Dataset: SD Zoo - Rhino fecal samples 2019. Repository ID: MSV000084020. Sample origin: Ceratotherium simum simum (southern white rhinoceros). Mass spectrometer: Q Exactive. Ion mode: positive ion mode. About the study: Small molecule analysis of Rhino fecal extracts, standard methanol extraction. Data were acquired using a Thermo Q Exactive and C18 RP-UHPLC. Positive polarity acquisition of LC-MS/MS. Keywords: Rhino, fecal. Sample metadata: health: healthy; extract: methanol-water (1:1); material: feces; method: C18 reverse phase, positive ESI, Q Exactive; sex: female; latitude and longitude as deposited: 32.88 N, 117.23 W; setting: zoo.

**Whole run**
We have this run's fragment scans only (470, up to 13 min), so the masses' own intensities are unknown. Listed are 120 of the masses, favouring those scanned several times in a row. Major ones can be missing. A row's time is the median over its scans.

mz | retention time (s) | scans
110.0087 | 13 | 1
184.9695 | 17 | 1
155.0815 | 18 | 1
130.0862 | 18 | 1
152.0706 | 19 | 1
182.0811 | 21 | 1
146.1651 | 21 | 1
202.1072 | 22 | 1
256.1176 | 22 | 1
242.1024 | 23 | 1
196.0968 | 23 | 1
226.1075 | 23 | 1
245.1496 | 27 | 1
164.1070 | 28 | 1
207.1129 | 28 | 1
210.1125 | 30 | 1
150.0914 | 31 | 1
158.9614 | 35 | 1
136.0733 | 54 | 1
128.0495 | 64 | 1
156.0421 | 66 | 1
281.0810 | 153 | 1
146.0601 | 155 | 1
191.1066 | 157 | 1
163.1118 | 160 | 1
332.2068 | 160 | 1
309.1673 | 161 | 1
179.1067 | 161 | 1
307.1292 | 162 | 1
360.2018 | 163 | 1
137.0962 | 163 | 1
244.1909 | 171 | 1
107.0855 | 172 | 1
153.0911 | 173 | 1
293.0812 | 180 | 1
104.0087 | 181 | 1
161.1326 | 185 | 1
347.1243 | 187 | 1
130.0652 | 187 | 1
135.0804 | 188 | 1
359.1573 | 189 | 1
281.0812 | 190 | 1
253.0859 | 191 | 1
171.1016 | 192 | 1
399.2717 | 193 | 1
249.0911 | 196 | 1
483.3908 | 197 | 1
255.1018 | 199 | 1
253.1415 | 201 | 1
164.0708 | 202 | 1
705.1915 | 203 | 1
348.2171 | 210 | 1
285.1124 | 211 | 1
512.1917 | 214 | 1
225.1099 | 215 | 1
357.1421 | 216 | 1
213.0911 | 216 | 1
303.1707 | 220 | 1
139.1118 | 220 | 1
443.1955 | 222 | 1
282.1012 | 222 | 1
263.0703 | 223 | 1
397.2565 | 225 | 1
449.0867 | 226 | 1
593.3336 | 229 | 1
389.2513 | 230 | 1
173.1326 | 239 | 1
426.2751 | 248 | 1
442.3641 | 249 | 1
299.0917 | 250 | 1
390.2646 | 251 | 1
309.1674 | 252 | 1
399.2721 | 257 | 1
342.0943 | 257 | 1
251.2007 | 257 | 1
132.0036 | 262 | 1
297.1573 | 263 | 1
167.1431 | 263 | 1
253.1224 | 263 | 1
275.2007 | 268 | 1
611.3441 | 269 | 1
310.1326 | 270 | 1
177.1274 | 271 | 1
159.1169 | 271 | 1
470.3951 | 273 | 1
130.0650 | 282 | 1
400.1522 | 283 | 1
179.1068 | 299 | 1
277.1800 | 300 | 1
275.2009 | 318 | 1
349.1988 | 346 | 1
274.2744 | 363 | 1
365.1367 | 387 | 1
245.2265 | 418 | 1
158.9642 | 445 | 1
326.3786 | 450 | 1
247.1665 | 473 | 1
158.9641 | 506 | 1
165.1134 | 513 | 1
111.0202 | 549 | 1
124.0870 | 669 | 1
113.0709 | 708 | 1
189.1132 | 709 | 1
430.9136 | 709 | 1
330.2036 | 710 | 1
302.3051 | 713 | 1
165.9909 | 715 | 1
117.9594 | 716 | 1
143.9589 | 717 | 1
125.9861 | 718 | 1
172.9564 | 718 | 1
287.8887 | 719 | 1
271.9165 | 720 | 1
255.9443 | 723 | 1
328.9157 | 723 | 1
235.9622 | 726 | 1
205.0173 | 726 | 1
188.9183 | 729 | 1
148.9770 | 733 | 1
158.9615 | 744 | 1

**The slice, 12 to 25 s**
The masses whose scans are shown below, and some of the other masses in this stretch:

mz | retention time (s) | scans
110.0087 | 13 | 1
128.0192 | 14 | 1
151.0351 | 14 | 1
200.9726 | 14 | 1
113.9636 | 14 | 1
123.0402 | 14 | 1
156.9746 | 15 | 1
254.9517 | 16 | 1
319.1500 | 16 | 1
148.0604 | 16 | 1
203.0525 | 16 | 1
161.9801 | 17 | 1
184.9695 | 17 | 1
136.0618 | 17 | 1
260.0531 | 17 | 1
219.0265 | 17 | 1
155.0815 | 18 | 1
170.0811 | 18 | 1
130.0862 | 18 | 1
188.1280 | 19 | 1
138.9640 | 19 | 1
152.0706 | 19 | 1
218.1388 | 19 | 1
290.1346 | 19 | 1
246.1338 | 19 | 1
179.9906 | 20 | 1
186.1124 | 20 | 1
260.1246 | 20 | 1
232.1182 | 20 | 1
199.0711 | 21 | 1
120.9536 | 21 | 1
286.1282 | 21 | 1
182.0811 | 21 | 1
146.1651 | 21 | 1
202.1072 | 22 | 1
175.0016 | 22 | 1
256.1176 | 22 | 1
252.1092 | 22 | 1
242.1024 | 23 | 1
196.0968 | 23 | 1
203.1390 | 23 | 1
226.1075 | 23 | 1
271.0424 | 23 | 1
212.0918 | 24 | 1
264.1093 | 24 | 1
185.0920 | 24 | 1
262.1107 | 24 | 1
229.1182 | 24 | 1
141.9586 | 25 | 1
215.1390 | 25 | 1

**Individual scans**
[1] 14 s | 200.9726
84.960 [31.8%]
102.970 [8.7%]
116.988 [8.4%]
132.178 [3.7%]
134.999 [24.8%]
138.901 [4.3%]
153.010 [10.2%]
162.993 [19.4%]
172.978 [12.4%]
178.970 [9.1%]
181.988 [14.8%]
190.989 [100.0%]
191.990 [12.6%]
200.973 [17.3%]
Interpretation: Probably not a sample metabolite as such: magnesium adduct ion, MgC8H3NO2S+.

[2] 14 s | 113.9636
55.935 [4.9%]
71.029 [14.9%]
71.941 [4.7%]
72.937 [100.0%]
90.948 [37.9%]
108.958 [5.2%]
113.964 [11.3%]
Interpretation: Probably not a sample metabolite as such: iron adduct ion, FeC2H4NO+.

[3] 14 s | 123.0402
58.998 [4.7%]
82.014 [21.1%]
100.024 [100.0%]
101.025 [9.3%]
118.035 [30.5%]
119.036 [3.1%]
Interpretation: Probably not a sample metabolite as such: magnesium adduct ion, MgC4H7N2O+.

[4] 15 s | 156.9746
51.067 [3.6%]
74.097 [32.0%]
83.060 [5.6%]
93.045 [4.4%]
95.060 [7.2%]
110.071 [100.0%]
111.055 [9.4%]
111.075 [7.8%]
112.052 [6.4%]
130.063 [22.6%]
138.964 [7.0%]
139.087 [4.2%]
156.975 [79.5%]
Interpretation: No annotation.

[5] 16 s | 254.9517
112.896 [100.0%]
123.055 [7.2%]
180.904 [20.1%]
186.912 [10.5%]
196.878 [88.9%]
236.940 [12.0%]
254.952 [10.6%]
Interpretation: Likely inorganic or metal-containing ion.

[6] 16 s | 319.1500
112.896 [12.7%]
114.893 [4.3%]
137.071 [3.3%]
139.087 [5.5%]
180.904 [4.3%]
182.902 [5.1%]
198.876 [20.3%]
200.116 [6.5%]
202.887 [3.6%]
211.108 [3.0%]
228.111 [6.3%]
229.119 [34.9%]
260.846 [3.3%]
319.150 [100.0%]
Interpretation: Best ion formula, uncertain: C13H23N2O7+. A better scan would help confirm this.
Peaks:
m/z 137.071 C7H9N2O+ (C6H14O6 lost)
m/z 139.087 C7H11N2O+ (C6H12O6 lost)
m/z 211.108 C10H15N2O3+ (C3H8O4 lost)
m/z 228.111 C10H16N2O4+•
m/z 229.119 C10H17N2O4+ (C3H6O3 lost)
m/z 319.150 precursor

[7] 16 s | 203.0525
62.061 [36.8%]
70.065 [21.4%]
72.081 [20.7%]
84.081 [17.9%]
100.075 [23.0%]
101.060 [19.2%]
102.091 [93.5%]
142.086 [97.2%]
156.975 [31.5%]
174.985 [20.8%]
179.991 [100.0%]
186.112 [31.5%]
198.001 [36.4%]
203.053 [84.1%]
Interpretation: By mass alone: 101.060 C5H9O2+.

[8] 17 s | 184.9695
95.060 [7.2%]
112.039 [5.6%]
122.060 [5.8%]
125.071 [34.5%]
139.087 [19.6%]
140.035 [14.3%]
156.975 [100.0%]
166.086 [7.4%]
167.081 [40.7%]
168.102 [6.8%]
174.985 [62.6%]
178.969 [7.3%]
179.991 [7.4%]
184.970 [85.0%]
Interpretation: Likely inorganic or metal-containing ion. A better scan would help confirm this.

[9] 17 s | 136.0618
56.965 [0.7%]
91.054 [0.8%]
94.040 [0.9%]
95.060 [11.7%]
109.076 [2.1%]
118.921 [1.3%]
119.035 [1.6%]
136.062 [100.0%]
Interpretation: Ion formula C5H6N5+; adduct and structure open.

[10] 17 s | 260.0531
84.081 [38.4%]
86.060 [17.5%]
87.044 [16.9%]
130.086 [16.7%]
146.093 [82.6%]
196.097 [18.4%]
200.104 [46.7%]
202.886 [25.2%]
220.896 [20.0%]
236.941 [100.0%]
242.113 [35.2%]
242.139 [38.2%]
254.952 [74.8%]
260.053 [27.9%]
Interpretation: Best ion formula, uncertain: C8H15KNO6+. Another ion of the same compound would help confirm this.

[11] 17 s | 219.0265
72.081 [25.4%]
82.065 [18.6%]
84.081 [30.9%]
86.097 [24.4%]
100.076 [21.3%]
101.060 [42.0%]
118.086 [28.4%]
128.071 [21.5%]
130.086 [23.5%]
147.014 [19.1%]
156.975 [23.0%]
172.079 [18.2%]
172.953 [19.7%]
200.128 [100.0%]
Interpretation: Not annotated.

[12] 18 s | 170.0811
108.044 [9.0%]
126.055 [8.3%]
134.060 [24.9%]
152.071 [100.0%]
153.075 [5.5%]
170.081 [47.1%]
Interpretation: Ion formula C8H12NO3+; adduct and structure open. Class: Pyridines and derivatives.
Peaks:
m/z 108.044 C6H6NO+ (C2H6O2 lost)
m/z 126.055 C6H8NO2+ (C2H4O lost)
m/z 134.060 C8H8NO+ (2 H2O lost)
m/z 152.071 C8H10NO2+ (H2O lost)
m/z 170.081 precursor

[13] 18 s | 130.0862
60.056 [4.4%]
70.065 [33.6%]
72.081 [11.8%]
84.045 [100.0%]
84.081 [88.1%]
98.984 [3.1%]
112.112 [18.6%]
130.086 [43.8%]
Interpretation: Ion formula C6H12NO2+; adduct and structure open. Class: Carboxylic acids and derivatives.
Peaks:
m/z 70.065 C4H8N+ (C2H4O2 lost)
m/z 72.081 C4H10N+ (C2H2O2 lost)
m/z 84.045 C4H6NO+ (C2H6O lost)
m/z 84.081 C5H10N+ (CH2O2 lost)
m/z 130.086 precursor

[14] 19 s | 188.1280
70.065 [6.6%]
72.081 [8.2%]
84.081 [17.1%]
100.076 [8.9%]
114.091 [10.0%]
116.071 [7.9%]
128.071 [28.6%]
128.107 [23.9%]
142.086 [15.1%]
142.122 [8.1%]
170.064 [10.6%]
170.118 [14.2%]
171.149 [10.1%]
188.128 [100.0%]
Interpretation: Ion C9H18NO3+, likely [M+H]+ of C9H17NO3; structure open.
Peaks:
m/z 70.065 C4H8N+ (C5H10O3 lost)
m/z 72.081 C4H10N+ (C5H8O3 lost)
m/z 84.081 C5H10N+ (C4H8O3 lost)
m/z 100.076 C5H10NO+ (C4H8O2 lost)
m/z 114.091 C6H12NO+ (C3H6O2 lost)
m/z 116.071 C5H10NO2+ (C4H8O lost)
m/z 128.071 C6H10NO2+ (C3H8O lost)
m/z 128.107 C7H14NO+ (C2H4O2 lost)
m/z 142.086 C7H12NO2+ (C2H6O lost)
m/z 142.122 C8H16NO+ (CH2O2 lost)
m/z 170.118 C9H16NO2+ (H2O lost)
m/z 188.128 precursor

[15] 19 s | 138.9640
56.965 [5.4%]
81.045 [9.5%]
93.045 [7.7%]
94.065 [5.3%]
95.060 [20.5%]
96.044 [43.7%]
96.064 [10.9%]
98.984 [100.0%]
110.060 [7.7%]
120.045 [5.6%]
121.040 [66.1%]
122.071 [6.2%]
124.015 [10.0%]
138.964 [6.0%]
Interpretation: Unknown.

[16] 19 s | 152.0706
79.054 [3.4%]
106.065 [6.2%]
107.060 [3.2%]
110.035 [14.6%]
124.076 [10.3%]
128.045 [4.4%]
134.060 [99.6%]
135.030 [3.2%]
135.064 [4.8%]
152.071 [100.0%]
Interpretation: Ion formula C8H10NO2+; adduct and structure open.
Peaks:
m/z 106.065 C7H8N+ (CH2O2 lost)
m/z 124.076 C7H10NO+ (CO lost)
m/z 134.060 C8H8NO+ (H2O lost)
m/z 152.071 precursor

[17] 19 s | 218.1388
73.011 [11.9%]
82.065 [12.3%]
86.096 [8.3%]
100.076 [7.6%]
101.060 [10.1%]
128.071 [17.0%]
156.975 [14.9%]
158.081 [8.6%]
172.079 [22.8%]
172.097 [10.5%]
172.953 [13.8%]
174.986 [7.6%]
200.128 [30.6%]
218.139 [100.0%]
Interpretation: Ion formula C10H20NO4+; adduct and structure open.
Peaks:
m/z 82.065 C5H8N+ (C5H12O4 lost)
m/z 86.096 C5H12N+ (C5H8O4 lost)
m/z 100.076 C5H10NO+ (C5H10O3 lost)
m/z 101.060 C5H9O2+ (C5H11NO2 lost)
m/z 128.071 C6H10NO2+ (C4H10O2 lost)
m/z 158.081 C7H12NO3+ (C3H8O lost)
m/z 172.097 C8H14NO3+ (C2H6O lost)
m/z 200.128 C10H18NO3+ (H2O lost)
m/z 218.139 precursor

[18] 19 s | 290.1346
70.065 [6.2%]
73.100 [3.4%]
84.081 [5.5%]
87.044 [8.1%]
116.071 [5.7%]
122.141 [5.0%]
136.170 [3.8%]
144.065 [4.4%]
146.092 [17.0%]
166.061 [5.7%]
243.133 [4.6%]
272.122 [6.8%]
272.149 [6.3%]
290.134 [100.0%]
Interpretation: Best ion formula, uncertain: C11H20N3O6+.
Peaks:
m/z 70.065 C4H8N+
m/z 84.081 C5H10N+
m/z 87.044 C4H7O2+
m/z 116.071 C5H10NO2+ (C6H10N2O4 lost)
m/z 144.065 C6H10NO3+ (C5H10N2O3 lost)
m/z 146.092 C5H12N3O2+ (C6H8O4 lost)
m/z 290.134 precursor
Structure candidates for C11H19N3O6 [M+H]+, most likely first:
CC1([N+](=O)[O-])CN(CCC(=O)O)CN(CCC(=O)O)C1 0.12
CC(O)C(=O)NC(C)C(=O)NC(CCC(=O)O)C(N)=O 0.04
Ser-Ser-Pro, NC(CO)C(=O)NC(CO)C(=O)N1CCCC1C(=O)O 0.03
something else 0.81

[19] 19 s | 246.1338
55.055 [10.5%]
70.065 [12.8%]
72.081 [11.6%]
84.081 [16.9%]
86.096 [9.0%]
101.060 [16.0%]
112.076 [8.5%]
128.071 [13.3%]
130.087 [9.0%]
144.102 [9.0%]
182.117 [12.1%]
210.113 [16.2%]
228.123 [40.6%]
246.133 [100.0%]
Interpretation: Ion C11H20NO5+, likely [M+H]+ of C11H19NO5; structure open. Class: Carboxylic acids and derivatives.
Peaks:
m/z 55.055 C4H7+ (C7H13NO5 lost)
m/z 70.065 C4H8N+ (C7H12O5 lost)
m/z 72.081 C4H10N+ (C7H10O5 lost)
m/z 84.081 C5H10N+ (C6H10O5 lost)
m/z 86.096 C5H12N+ (C6H8O5 lost)
m/z 101.060 C5H9O2+ (C6H11NO3 lost)
m/z 112.076 C6H10NO+ (C5H10O4 lost)
m/z 128.071 C6H10NO2+ (C5H10O3 lost)
m/z 130.087 C6H12NO2+ (C5H8O3 lost)
m/z 144.102 C7H14NO2+ (C4H6O3 lost)
m/z 182.117 C10H16NO2+ (CH2O2 + H2O lost)
m/z 210.113 C11H16NO3+ (2 H2O lost)
m/z 228.123 C11H18NO4+ (H2O lost)
m/z 246.133 precursor

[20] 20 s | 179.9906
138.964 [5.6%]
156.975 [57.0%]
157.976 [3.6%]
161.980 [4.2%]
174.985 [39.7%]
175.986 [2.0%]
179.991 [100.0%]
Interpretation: Likely inorganic or metal-containing ion.

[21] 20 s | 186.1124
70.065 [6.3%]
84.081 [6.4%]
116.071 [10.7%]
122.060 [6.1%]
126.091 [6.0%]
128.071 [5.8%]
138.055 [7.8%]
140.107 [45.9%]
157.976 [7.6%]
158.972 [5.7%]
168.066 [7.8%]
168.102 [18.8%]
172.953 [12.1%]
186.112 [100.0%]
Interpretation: Ion formula C9H16NO3+; adduct and structure open.
Peaks:
m/z 70.065 C4H8N+ (C5H8O3 lost)
m/z 84.081 C5H10N+ (C4H6O3 lost)
m/z 116.071 C5H10NO2+ (C4H6O lost)
m/z 122.060 C7H8NO+
m/z 126.091 C7H12NO+ (C2H4O2 lost)
m/z 128.071 C6H10NO2+ (C3H6O lost)
m/z 138.055 C7H8NO2+
m/z 140.107 C8H14NO+ (CH2O2 lost)
m/z 168.102 C9H14NO2+ (H2O lost)
m/z 186.112 precursor

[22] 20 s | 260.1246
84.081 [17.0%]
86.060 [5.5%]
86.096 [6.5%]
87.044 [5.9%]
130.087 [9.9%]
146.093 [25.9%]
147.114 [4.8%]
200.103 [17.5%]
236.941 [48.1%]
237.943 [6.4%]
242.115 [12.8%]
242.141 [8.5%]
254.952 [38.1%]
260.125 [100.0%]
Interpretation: Best ion formula, uncertain: C10H18N3O5+. A better scan would help confirm this.

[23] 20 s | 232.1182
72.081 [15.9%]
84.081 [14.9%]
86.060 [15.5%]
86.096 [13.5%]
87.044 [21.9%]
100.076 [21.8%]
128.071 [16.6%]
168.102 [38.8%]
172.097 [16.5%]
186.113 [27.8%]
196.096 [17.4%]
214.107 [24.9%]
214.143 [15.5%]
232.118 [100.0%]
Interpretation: Ion formula C10H18NO5+; adduct and structure open. Class: Carboxylic acids and derivatives.
Peaks:
m/z 72.081 C4H10N+ (C6H8O5 lost)
m/z 84.081 C5H10N+ (C5H8O5 lost)
m/z 86.060 C4H8NO+ (C6H10O4 lost)
m/z 86.096 C5H12N+ (C5H6O5 lost)
m/z 87.044 C4H7O2+ (C6H11NO3 lost)
m/z 100.076 C5H10NO+ (C5H8O4 lost)
m/z 128.071 C6H10NO2+ (C4H8O3 lost)
m/z 168.102 C9H14NO2+ (CH2O2 + H2O lost)
m/z 172.097 C8H14NO3+ (C2H4O2 lost)
m/z 186.113 C9H16NO3+ (CH2O2 lost)
m/z 196.096 C10H14NO3+ (2 H2O lost)
m/z 214.107 C10H16NO4+ (H2O lost)
m/z 232.118 precursor
Structure candidates, most likely first:
CC(C)C(NCC(=O)C(O)C(O)CO)C(=O)O as [M+H-H2O]+ 0.08
CC(C)C(C(=O)O)N1CC(O)CC1C(=O)O as [M+H]+ 0.05
something else 0.87

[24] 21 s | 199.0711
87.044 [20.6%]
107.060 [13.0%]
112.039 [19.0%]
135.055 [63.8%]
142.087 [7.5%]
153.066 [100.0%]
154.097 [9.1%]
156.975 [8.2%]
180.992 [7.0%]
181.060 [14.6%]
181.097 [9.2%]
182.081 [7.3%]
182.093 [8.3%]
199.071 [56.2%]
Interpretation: Ion C8H11N2O4+, likely [M+H]+ of C8H10N2O4; structure open.
Peaks:
m/z 87.044 C4H7O2+ (C4H4N2O2 lost)
m/z 107.060 C6H7N2+ (C2H4O4 lost)
m/z 112.039 C5H6NO2+ (C3H5NO2 lost)
m/z 135.055 C7H7N2O+ (CH2O2 + H2O lost)
m/z 153.066 C7H9N2O2+ (CH2O2 lost)
m/z 181.060 C8H9N2O3+ (H2O lost)
m/z 199.071 precursor

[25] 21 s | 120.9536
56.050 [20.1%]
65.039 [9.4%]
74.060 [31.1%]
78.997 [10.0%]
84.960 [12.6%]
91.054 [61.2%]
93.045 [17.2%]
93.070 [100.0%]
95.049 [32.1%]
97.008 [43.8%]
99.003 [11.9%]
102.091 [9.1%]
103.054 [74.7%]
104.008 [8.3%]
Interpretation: Unknown.

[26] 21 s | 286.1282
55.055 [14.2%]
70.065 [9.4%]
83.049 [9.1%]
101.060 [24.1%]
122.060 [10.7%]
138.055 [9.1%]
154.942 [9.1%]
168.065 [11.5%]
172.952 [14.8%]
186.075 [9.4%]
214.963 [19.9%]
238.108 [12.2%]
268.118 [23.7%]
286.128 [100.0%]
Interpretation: Best ion formula, uncertain: C13H20NO6+.
Peaks:
m/z 55.055 C4H7+
m/z 70.065 C4H8N+
m/z 83.049 C5H7O+
m/z 101.060 C5H9O2+ (C8H11NO4 lost)
m/z 122.060 C7H8NO+ (C6H12O5 lost)
m/z 138.055 C7H8NO2+ (C6H12O4 lost)
m/z 168.065 C8H10NO3+ (C5H10O3 lost)
m/z 238.108 C12H16NO4+ (CH4O2 lost)
m/z 268.118 C13H18NO5+ (H2O lost)
m/z 286.128 precursor

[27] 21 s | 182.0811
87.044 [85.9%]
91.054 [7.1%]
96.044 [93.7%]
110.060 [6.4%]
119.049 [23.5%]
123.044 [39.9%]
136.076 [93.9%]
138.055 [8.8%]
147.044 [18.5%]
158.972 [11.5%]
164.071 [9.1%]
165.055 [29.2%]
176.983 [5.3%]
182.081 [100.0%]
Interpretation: [M+H]+ of C9H11NO3, probably Tyrosine, NC(Cc1ccc(O)cc1)C(=O)O.
Peaks:
m/z 87.044 C4H7O2+ (C5H5NO lost)
m/z 91.054 C7H7+ benzyl/tropylium
m/z 96.044 C5H6NO+ (C4H6O2 lost)
m/z 110.060 C6H8NO+ (C3H4O2 lost)
m/z 119.049 C8H7O+ (CH5NO2 lost)
m/z 123.044 C7H7O2+ (C2H5NO lost)
m/z 136.076 C8H10NO+ tyrosine immonium
m/z 138.055 C7H8NO2+ (C2H4O lost)
m/z 147.044 C9H7O2+ (H2O + NH3 lost)
m/z 164.071 C9H10NO2+ (H2O lost)
m/z 165.055 C9H9O3+ (NH3 lost)
m/z 182.081 precursor
Structure candidates for C9H11NO3 [M+H]+, most likely first:
Tyrosine, NC(Cc1ccc(O)cc1)C(=O)O 0.90
something else 0.10

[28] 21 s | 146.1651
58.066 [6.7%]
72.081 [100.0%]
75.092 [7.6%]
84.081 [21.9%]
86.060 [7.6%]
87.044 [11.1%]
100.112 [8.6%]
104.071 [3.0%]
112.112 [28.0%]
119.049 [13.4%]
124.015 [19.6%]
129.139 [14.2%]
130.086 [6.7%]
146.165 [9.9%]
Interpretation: [M+H]+ of C7H19N3, probably spermidine, NCCCCNCCCN. Class: Organonitrogen compounds.
Peaks:
m/z 58.066 C3H8N+ (C4H12N2 lost)
m/z 72.081 C4H10N+ (C3H10N2 lost)
m/z 75.092 C3H11N2+ (C4H9N lost)
m/z 100.112 C6H14N+ (CH6N2 lost)
m/z 129.139 C7H17N2+ (NH3 lost)
m/z 146.165 precursor
Structure candidates for C7H19N3 [M+H]+, most likely first:
spermidine, NCCCCNCCCN 0.89
something else 0.11

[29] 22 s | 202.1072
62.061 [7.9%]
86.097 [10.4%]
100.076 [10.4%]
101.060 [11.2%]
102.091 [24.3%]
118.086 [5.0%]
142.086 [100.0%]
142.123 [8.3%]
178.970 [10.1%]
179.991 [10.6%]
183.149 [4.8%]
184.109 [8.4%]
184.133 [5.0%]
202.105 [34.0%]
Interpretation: Ion formula C9H16NO4+; adduct and structure open.
Peaks:
m/z 62.061 C2H8NO+ (C7H8O3 lost)
m/z 86.097 C5H12N+ (C4H4O4 lost)
m/z 100.076 C5H10NO+ (C4H6O3 lost)
m/z 101.060 C5H9O2+ (C4H7NO2 lost)
m/z 102.091 C5H12NO+ (C4H4O3 lost)
m/z 118.086 C5H12NO2+ (C4H4O2 lost)
m/z 142.086 C7H12NO2+ (C2H4O2 lost)

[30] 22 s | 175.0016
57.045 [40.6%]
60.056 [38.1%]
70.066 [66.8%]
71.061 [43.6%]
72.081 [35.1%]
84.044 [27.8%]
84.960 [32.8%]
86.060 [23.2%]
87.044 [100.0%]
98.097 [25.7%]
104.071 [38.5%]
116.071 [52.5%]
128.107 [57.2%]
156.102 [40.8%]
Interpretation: No annotation.

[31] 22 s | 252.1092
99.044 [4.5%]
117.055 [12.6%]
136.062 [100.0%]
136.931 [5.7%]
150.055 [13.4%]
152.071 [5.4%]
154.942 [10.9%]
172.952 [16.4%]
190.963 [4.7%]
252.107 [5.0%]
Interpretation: Tentatively Deoxyadenosine, Nc1ncnc2c1ncn2C1CC(O)C(CO)O1 (C10H13N5O3, [M+H]+).
Peaks:
m/z 99.044 C5H7O2+ (C5H7N5O lost)
m/z 117.055 C5H9O3+ (C5H5N5 lost)
m/z 136.062 C5H6N5+ (C5H8O3 lost)
m/z 150.055 C8H8NO2+ (C2H6N4O lost)
m/z 152.071 C8H10NO2+ (C2H4N4O lost)
m/z 252.107 precursor
Structure candidates for C10H13N5O3 [M+H]+, most likely first:
Deoxyadenosine, Nc1ncnc2c1ncn2C1CC(O)C(CO)O1 0.53
5'-deoxyadenosine, CC1OC(n2cnc3c(N)ncnc32)C(O)C1O 0.05
something else 0.42

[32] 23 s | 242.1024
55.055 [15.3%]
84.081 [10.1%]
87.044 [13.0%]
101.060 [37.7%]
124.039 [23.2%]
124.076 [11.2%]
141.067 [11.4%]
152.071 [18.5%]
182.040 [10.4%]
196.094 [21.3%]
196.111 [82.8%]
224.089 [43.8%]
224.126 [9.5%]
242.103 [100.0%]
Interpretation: By mass alone: 152.071 C8H10NO2+, 124.076 C7H10NO+, 124.039 C6H6NO2+, 101.060 C5H9O2+, 87.044 C4H7O2+, 84.081 C5H10N+.

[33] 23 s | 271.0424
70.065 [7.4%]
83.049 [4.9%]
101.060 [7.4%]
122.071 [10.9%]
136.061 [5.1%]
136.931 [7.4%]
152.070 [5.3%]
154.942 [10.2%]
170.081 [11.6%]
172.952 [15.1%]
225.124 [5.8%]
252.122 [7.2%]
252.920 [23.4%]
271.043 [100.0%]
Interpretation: By mass alone: 101.060 C5H9O2+, 83.049 C5H7O+, 70.065 C4H8N+.

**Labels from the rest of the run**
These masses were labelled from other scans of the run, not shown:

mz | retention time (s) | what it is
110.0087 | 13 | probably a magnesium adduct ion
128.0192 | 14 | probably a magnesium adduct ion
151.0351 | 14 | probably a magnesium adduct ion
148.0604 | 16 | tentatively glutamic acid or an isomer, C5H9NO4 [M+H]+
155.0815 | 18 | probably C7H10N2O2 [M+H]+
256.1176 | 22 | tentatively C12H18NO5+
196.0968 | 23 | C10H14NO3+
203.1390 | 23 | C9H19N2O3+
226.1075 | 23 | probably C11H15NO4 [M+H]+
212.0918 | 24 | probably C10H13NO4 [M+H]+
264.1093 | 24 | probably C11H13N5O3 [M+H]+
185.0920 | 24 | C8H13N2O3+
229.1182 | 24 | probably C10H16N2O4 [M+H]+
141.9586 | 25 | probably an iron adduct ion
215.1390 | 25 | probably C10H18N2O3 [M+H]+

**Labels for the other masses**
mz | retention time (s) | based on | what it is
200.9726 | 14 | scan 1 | probably a magnesium adduct ion
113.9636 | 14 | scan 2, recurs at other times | probably an iron adduct ion (perhaps background, or a peak's tail)
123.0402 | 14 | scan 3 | probably a magnesium adduct ion
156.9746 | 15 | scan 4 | unassigned
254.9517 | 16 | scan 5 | probably an inorganic or metal-containing ion
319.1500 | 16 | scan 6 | tentatively C13H23N2O7+
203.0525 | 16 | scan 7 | unassigned
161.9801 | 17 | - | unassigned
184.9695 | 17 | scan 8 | probably an inorganic or metal-containing ion
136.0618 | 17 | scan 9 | probably C5H6N5+
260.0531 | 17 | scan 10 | tentatively C8H15KNO6+
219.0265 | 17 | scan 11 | unassigned
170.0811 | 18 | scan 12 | C8H12NO3+
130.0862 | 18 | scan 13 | C6H12NO2+
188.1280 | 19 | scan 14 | probably C9H17NO3 [M+H]+
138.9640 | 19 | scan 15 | unassigned
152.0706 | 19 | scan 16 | C8H10NO2+
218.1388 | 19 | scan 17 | C10H20NO4+
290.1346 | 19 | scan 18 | tentatively C11H20N3O6+
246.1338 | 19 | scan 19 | probably C11H19NO5 [M+H]+
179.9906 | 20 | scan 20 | probably an inorganic or metal-containing ion
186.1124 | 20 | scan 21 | C9H16NO3+
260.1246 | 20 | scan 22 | tentatively C10H18N3O5+
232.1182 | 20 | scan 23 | C10H18NO5+
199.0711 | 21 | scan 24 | probably C8H10N2O4 [M+H]+
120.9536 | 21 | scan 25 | unassigned
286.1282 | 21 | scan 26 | tentatively C13H20NO6+
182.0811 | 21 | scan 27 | likely Tyrosine, C9H11NO3 [M+H]+
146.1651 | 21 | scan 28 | likely spermidine, C7H19N3 [M+H]+
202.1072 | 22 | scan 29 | C9H16NO4+
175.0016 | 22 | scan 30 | unassigned
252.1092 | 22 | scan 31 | tentatively Deoxyadenosine, C10H13N5O3 [M+H]+
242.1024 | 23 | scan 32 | unassigned
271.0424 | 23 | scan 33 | unassigned
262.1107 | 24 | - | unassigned